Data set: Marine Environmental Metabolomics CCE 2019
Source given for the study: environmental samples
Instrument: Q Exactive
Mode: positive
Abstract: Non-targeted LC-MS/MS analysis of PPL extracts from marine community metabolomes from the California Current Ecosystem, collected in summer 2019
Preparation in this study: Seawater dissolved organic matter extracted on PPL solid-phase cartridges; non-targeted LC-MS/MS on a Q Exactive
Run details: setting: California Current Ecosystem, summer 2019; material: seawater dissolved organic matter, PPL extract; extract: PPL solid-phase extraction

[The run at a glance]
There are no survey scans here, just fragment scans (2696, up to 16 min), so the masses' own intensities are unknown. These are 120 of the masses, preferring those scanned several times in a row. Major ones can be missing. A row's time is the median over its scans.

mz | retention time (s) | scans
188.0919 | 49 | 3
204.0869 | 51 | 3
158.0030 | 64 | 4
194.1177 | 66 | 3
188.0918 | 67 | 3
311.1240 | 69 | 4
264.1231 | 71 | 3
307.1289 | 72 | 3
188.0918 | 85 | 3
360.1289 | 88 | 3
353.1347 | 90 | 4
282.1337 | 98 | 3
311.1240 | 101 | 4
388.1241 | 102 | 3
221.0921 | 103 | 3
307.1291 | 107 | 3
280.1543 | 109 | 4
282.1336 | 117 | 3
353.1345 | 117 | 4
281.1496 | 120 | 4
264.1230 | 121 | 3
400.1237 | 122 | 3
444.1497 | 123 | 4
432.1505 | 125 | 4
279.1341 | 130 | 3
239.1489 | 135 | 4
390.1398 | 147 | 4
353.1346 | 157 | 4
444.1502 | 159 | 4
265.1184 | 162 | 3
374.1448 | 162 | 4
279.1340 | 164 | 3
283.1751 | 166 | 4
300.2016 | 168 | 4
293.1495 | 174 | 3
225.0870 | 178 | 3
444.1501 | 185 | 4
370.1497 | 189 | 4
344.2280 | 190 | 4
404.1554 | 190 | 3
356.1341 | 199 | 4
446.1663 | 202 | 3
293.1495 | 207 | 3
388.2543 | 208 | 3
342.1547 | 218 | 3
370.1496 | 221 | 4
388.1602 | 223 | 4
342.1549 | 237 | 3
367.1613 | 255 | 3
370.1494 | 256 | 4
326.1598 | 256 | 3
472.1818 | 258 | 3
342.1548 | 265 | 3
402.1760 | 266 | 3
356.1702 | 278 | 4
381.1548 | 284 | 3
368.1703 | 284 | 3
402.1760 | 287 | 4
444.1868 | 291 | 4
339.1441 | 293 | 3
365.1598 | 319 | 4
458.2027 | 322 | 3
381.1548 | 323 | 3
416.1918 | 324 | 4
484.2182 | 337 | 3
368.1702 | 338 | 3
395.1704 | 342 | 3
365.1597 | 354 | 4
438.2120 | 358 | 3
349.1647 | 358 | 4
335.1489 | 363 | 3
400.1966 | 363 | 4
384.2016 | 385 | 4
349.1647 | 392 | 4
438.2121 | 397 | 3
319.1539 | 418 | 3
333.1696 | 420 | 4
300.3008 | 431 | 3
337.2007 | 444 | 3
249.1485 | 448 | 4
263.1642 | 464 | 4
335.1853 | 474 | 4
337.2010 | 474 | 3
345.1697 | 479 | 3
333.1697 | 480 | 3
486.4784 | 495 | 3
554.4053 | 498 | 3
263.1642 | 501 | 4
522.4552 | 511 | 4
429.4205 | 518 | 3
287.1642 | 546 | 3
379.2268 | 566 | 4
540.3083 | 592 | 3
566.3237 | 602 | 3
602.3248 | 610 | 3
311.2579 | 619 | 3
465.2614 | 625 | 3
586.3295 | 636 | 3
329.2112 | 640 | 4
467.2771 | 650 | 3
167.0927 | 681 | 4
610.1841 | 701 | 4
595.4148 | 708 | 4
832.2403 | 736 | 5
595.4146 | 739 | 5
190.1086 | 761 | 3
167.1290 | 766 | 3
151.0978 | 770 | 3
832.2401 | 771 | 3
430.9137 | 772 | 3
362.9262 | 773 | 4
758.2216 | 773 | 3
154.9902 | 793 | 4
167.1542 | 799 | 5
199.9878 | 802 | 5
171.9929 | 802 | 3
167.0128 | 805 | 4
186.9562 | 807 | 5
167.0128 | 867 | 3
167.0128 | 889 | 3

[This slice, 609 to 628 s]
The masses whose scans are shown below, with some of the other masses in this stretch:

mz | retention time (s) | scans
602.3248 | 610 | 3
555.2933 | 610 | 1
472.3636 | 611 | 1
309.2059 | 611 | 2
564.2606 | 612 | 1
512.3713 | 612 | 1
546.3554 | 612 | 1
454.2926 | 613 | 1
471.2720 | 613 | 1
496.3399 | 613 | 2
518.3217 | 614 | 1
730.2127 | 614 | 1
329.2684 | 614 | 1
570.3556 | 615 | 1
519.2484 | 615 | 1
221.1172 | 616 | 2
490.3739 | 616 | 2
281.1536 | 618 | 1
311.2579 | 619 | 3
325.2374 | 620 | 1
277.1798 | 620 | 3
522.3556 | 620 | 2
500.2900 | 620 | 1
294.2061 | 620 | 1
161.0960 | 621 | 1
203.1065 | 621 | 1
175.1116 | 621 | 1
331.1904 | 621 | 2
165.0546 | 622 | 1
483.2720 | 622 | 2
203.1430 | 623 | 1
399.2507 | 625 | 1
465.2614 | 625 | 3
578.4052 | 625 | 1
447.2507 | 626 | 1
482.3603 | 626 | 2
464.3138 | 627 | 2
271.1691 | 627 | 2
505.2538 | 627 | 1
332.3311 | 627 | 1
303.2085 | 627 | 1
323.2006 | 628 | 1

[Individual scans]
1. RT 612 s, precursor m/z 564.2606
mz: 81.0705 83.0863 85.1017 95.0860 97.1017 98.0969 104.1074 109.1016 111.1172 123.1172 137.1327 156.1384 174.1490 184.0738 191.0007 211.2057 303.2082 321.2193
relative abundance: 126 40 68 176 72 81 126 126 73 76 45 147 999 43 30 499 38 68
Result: Low-mass fragments fit 156.1384 C9H18NO+, 123.1172 C9H15+, 111.1172 C8H15+, 109.1016 C8H13+, 104.1074 C5H14NO+, 98.0969 C6H12N+, 97.1017 C7H13+, 95.0860 C7H11+, 85.1017 C6H13+, 81.0705 C6H9+.

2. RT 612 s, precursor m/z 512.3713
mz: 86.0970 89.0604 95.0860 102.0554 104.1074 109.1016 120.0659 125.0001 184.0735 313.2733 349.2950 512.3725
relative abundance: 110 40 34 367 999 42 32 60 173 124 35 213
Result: Likely formula C25H54NO7P ([M+H]+, ion C25H55NO7P+). Class: Glycerophospholipids.
Fragment ions:
  86.0970 = C5H12N+
  102.0554 = C4H8NO2+
  104.1074 = C5H14NO+
  109.1016 = C8H13+
  125.0001 = C2H6O4P+
  184.0735 = C5H15NO4P+
  512.3725 = C25H55NO7P+ precursor

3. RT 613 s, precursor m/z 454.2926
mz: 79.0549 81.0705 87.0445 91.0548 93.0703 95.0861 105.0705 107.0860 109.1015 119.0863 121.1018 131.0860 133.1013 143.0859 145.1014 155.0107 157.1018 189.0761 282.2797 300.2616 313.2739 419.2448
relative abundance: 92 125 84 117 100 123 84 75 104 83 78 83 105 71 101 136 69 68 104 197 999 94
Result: LPE 16:0, C21H44NO7P, [M+H]+; lysophosphatidylethanolamine by its class-specific fragments.
Fragment ions:
  79.0549 = C6H7+
  81.0705 = C6H9+
  87.0445 = C4H7O2+
  91.0548 = C7H7+
  93.0703 = C7H9+
  95.0861 = C7H11+
  105.0705 = C8H9+
  107.0860 = C8H11+
  109.1015 = C8H13+
  119.0863 = C9H11+
  131.0860 = C10H11+
  143.0859 = C11H11+
  155.0107 = C3H8O5P+
  157.1018 = C12H13+
  282.2797 = C18H36NO+

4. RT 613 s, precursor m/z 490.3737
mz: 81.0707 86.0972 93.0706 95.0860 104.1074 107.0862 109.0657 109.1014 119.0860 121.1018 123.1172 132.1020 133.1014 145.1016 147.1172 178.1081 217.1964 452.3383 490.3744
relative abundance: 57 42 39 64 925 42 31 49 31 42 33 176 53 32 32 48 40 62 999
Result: [M+H]+ of C26H51NO7; probably LDGCC 16:0, CCCCCCCCCCCCCCCC(=O)OCC(O)COC(OCC[N+](C)(C)C)C(=O)[O-] or a near isomer. This scan alone may not settle the call.
Fragment ions:
  81.0707 = C6H9+
  86.0972 = C5H12N+
  93.0706 = C7H9+
  95.0860 = C7H11+
  104.1074 = C5H14NO+
  107.0862 = C8H11+
  109.1014 = C8H13+
  132.1020 = C6H14NO2+
  178.1081 = C7H16NO4+
  217.1964 = C16H25+
  490.3744 = C26H52NO7+ precursor
Ranked candidates for C26H51NO7 [M+H]+:
  LDGCC 16:0, CCCCCCCCCCCCCCCC(=O)OCC(O)COC(OCC[N+](C)(C)C)C(=O)[O-], p=0.14
  other, p=0.86

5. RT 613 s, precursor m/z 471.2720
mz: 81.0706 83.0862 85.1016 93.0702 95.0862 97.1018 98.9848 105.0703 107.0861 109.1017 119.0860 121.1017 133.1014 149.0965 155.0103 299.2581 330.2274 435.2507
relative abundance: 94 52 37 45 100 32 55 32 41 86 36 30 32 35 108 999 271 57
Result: Ion formula probably C26H40NaO6+. This spectrum alone may not be enough to confirm it.

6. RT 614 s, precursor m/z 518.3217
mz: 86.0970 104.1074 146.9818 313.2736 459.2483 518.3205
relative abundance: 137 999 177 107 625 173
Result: LPC 16:0, C24H50NO7P, [M+Na]+ (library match). (lysophosphatidylcholine).
Fragment ions:
  86.0970 = C5H12N+
  104.1074 = C5H14NO+
  146.9818 = C2H5NaO4P+
  518.3205 = C24H50NNaO7P+ precursor

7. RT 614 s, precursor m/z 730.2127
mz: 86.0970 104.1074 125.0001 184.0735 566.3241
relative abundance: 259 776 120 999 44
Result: Low-mass fragments fit 104.1074 C5H14NO+, 86.0970 C5H12N+.

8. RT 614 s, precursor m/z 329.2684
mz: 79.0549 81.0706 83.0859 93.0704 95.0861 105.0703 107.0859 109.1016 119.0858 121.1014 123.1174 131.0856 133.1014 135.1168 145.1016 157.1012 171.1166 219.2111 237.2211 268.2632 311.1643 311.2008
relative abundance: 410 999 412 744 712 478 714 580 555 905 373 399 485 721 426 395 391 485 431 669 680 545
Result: The ion is C19H37O4+. Class: Glycerolipids.
Fragment ions:
  79.0549 = C6H7+
  81.0706 = C6H9+
  83.0859 = C6H11+
  93.0704 = C7H9+
  95.0861 = C7H11+
  105.0703 = C8H9+
  107.0859 = C8H11+
  109.1016 = C8H13+
  119.0858 = C9H11+
  123.1174 = C9H15+
  131.0856 = C10H11+
  135.1168 = C10H15+
  157.1012 = C12H13+
  171.1166 = C13H15+
  219.2111 = C16H27+

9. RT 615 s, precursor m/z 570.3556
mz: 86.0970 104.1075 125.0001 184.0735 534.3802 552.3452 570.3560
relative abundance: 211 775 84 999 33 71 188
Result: Lipid: LPC 22:5 (C30H52NO7P, [M+H]+).
Fragment ions:
  86.0970 = C5H12N+
  104.1075 = C5H14NO+
  125.0001 = C2H6O4P+
  184.0735 = C5H15NO4P+
  570.3560 = C30H53NO7P+ precursor

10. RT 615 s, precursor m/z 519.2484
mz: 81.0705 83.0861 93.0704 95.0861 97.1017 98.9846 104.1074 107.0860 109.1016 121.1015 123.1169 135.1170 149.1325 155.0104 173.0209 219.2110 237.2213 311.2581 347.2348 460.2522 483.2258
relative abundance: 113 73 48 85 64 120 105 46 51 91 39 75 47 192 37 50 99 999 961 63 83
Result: Low-mass fragments fit 135.1170 C10H15+, 109.1016 C8H13+, 104.1074 C5H14NO+, 97.1017 C7H13+, 95.0861 C7H11+, 83.0861 C6H11+, 81.0705 C6H9+.

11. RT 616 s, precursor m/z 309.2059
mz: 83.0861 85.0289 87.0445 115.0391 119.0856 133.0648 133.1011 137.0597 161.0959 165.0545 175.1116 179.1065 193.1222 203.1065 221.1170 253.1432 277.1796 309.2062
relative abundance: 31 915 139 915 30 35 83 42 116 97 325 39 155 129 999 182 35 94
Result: Likely formula C18H28O4 ([M+H]+, ion C18H29O4+).
Fragment ions:
  85.0289 = C4H5O2+
  87.0445 = C4H7O2+
  115.0391 = C5H7O3+
  137.0597 = C8H9O2+
  161.0959 = C11H13O+
  165.0545 = C9H9O3+
  175.1116 = C12H15O+
  193.1222 = C12H17O2+
  309.2062 = C18H29O4+ precursor

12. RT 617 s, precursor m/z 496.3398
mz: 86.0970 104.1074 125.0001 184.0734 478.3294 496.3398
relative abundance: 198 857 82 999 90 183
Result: Elutes with scan 6, and the two masses fit one molecule, C24H50NO7P, as [M+Na]+ there and [M+H]+ here. LPC 16:0, C24H50NO7P, [M+H]+; lysophosphatidylcholine by its class-specific fragments.
Fragment ions:
  86.0970 = C5H12N+
  104.1074 = C5H14NO+
  125.0001 = C2H6O4P+
  184.0734 = C5H15NO4P+
  496.3398 = C24H51NO7P+ precursor

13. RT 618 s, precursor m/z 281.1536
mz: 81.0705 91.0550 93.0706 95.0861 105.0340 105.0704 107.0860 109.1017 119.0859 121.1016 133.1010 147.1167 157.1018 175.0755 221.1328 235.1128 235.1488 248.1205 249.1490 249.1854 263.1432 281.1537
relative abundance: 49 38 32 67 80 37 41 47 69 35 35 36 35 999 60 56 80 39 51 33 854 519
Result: Likely formula C19H20O2 ([M+H]+, ion C19H21O2+).
Fragment ions:
  81.0705 = C6H9+
  95.0861 = C7H11+
  105.0340 = C7H5O+
  107.0860 = C8H11+
  109.1017 = C8H13+
  119.0859 = C9H11+
  175.0755 = C11H11O2+
  221.1328 = C17H17+
  235.1128 = C17H15O+
  235.1488 = C18H19+
  263.1432 = C19H19O+
  281.1537 = C19H21O2+ precursor

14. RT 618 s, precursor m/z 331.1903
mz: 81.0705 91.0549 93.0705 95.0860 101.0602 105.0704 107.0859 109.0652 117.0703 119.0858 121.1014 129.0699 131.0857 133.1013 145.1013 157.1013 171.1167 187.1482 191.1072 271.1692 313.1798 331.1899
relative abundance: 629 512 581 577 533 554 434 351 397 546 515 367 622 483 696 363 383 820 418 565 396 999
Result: The ion is C20H27O4+.
Fragment ions:
  81.0705 = C6H9+
  91.0549 = C7H7+
  93.0705 = C7H9+
  95.0860 = C7H11+
  101.0602 = C5H9O2+
  105.0704 = C8H9+
  107.0859 = C8H11+
  109.0652 = C7H9O+
  117.0703 = C9H9+
  119.0858 = C9H11+
  129.0699 = C10H9+
  131.0857 = C10H11+
  157.1013 = C12H13+
  171.1167 = C13H15+
  187.1482 = C14H19+
  191.1072 = C12H15O2+
  331.1899 = C20H27O4+ precursor

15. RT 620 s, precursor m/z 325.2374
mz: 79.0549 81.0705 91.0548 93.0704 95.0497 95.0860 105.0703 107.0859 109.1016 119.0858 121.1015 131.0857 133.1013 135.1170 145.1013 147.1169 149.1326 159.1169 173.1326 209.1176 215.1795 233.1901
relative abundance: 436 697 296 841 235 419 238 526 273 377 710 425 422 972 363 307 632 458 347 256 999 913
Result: Probably MG 16:3, C19H32O4, as [M+H]+.
Fragment ions:
  79.0549 = C6H7+
  81.0705 = C6H9+
  91.0548 = C7H7+
  93.0704 = C7H9+
  95.0497 = C6H7O+
  95.0860 = C7H11+
  105.0703 = C8H9+
  107.0859 = C8H11+
  109.1016 = C8H13+
  119.0858 = C9H11+
  131.0857 = C10H11+
  135.1170 = C10H15+
  147.1169 = C11H15+
  149.1326 = C11H17+
  159.1169 = C12H15+
  173.1326 = C13H17+
  209.1176 = C12H17O3+
  215.1795 = C16H23+
  233.1901 = C16H25O+

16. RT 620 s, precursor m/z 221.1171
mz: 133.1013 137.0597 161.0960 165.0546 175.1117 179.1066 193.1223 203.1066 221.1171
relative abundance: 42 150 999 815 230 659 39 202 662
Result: Likely formula C13H16O3 ([M+H]+, ion C13H17O3+).
Fragment ions:
  137.0597 = C8H9O2+
  161.0960 = C11H13O+
  165.0546 = C9H9O3+
  175.1117 = C12H15O+
  179.1066 = C11H15O2+
  203.1066 = C13H15O2+
  221.1171 = C13H17O3+ precursor
Ranked candidates for C13H16O3 [M+H]+:
  CC(=O)C=CC12OC1(C)C=CC(=O)C2(C)C, p=0.29
  7-tert-butyl-1-oxaspiro[4.5]deca-6,9-diene-2,8-dione, CC(C)(C)C1=CC2(C=CC1=O)CCC(=O)O2, p=0.05
  other, p=0.66

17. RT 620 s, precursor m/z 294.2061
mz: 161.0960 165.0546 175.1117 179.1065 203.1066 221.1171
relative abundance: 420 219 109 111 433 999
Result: The ion is C17H28NO3+. Class: Benzene and substituted derivatives.
Fragment ions:
  161.0960 = C11H13O+
  165.0546 = C9H9O3+
  175.1117 = C12H15O+
  179.1065 = C11H15O2+
  221.1171 = C13H17O3+

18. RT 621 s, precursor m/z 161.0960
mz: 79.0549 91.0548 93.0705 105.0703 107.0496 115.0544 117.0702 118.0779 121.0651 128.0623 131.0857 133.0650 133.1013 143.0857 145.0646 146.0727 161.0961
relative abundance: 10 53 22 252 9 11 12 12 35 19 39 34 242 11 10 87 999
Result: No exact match. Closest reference: 4-Phenyl-3-buten-2-one, CC(=O)C=Cc1ccccc1 ([M+H]+ 147.0804), shifted by +14.0157 (+CH2). Ion C11H13O+, neutral C11H12O. Suggests one more CH2 (methylated form or homolog). Treat the relationship as a lead only.
Fragment ions:
  79.0549 = C6H7+
  91.0548 = C7H7+
  93.0705 = C7H9+
  105.0703 = C8H9+
  107.0496 = C7H7O+
  115.0544 = C9H7+
  117.0702 = C9H9+
  121.0651 = C8H9O+
  131.0857 = C10H11+
  143.0857 = C11H11+
  145.0646 = C10H9O+
  146.0727 = C10H10O+•
  161.0961 = C11H13O+ precursor

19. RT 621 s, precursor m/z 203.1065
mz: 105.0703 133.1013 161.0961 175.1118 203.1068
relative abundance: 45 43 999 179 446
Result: The ion is C13H15O2+.
Fragment ions:
  105.0703 = C8H9+
  161.0961 = C11H13O+
  175.1118 = C12H15O+
  203.1068 = C13H15O2+ precursor

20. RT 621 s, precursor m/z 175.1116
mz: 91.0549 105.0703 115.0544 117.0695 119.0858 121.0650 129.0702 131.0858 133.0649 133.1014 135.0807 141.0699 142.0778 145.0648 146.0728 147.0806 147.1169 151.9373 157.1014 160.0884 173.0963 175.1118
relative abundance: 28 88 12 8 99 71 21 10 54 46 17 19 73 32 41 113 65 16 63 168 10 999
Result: The ion is C12H15O+.
Fragment ions:
  91.0549 = C7H7+
  105.0703 = C8H9+
  115.0544 = C9H7+
  117.0695 = C9H9+
  119.0858 = C9H11+
  121.0650 = C8H9O+
  129.0702 = C10H9+
  131.0858 = C10H11+
  133.0649 = C9H9O+
  135.0807 = C9H11O+
  141.0699 = C11H9+
  142.0778 = C11H10+•
  145.0648 = C10H9O+
  146.0728 = C10H10O+•
  147.0806 = C10H11O+
  147.1169 = C11H15+
  157.1014 = C12H13+
  160.0884 = C11H12O+•
  175.1118 = C12H15O+ precursor

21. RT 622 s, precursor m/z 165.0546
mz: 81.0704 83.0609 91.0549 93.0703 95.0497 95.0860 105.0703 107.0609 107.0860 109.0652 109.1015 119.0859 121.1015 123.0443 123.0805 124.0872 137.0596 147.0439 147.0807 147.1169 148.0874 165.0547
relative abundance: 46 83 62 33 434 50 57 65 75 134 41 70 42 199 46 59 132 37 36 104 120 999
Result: The ion is C9H9O3+.
Fragment ions:
  81.0704 = C6H9+
  91.0549 = C7H7+
  93.0703 = C7H9+
  95.0497 = C6H7O+
  109.0652 = C7H9O+
  123.0443 = C7H7O2+
  137.0596 = C8H9O2+
  147.0439 = C9H7O2+
  165.0547 = C9H9O3+ precursor

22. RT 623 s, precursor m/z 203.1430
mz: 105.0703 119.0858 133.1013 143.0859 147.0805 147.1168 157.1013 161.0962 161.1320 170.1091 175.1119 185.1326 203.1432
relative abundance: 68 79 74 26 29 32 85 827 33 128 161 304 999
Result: The ion is C14H19O+.
Fragment ions:
  105.0703 = C8H9+
  119.0858 = C9H11+
  157.1013 = C12H13+
  161.0962 = C11H13O+
  170.1091 = C13H14+•
  175.1119 = C12H15O+
  185.1326 = C14H17+
  203.1432 = C14H19O+ precursor

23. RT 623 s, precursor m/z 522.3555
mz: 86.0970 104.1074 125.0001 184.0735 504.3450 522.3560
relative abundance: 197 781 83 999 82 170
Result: Level 3: LPC 18:1 | C26H52NO7P | [M+H]+. The chain is known only by its carbons and double bonds.
Fragment ions:
  86.0970 = C5H12N+
  104.1074 = C5H14NO+
  125.0001 = C2H6O4P+
  184.0735 = C5H15NO4P+
  522.3560 = C26H53NO7P+ precursor

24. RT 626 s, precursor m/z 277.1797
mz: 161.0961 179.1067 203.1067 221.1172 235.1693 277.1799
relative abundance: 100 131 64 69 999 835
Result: The ion is C17H25O3+.
Fragment ions:
  161.0961 = C11H13O+
  179.1067 = C11H15O2+
  203.1067 = C13H15O2+
  221.1172 = C13H17O3+
  235.1693 = C15H23O2+
  277.1799 = C17H25O3+ precursor
Ranked candidates for C17H24O3 [M+H]+:
  CC(=O)OC=C1C=C(C(C)(C)C)C(=O)C(C(C)(C)C)=C1, p=0.24
  (3,6-ditert-butyl-2-formylphenyl) acetate, CC(=O)Oc1c(C(C)(C)C)ccc(C(C)(C)C)c1C=O, p=0.03
  other, p=0.73

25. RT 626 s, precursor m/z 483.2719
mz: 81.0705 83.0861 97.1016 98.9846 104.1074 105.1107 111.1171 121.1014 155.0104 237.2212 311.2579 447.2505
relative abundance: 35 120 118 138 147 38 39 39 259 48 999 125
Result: The ion is C22H44O9P+.

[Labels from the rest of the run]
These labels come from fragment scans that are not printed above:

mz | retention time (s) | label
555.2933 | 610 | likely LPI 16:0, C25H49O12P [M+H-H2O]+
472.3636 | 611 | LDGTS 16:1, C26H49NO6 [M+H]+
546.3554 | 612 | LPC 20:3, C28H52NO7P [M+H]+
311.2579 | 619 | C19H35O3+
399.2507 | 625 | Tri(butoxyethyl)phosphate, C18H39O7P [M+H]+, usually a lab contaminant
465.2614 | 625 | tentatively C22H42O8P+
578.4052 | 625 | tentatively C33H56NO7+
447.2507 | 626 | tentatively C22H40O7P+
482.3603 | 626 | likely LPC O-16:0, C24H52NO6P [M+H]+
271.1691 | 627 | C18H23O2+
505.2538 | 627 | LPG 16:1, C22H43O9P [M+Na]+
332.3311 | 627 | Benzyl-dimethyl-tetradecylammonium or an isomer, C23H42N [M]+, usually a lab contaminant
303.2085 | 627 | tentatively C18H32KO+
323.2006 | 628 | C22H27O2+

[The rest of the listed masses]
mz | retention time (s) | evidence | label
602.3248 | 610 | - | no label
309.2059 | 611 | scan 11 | probably C18H28O4 [M+H]+
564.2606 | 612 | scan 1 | no label
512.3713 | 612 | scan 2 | probably C25H54NO7P [M+H]+
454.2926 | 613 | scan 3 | LPE 16:0, C21H44NO7P [M+H]+
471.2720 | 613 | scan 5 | tentatively C26H40NaO6+
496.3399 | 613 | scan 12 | LPC 16:0, C24H50NO7P [M+H]+
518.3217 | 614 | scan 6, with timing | probably [M+Na]+ of the molecule that gives 496.3399 (LPC 16:0)
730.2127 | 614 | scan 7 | no label
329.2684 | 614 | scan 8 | C19H37O4+
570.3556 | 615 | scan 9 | LPC 22:5, C30H52NO7P [M+H]+
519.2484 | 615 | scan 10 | no label
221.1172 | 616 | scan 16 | probably C13H16O3 [M+H]+
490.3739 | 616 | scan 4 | likely LDGCC 16:0 or an isomer, C26H51NO7 [M+H]+
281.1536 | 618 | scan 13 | probably C19H20O2 [M+H]+
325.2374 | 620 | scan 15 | likely MG 16:3, C19H32O4 [M+H]+
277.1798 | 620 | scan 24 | C17H25O3+
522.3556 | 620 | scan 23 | LPC 18:1, C26H52NO7P [M+H]+
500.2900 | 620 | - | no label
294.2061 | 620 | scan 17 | C17H28NO3+
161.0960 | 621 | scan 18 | probably C11H12O [M+H]+
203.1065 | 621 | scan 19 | C13H15O2+
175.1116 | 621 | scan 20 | C12H15O+
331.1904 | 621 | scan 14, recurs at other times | C20H27O4+ (perhaps background, or a peak's tail)
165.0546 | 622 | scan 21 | C9H9O3+
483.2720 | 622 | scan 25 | probably C22H44O9P+
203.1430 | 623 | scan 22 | C14H19O+
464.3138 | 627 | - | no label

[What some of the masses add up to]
- At 613 s, 2 masses probably come from one molecule, LPC 16:0 (C24H50NO7P): 496.3399 [M+H]+ and 518.3217 [M+Na]+.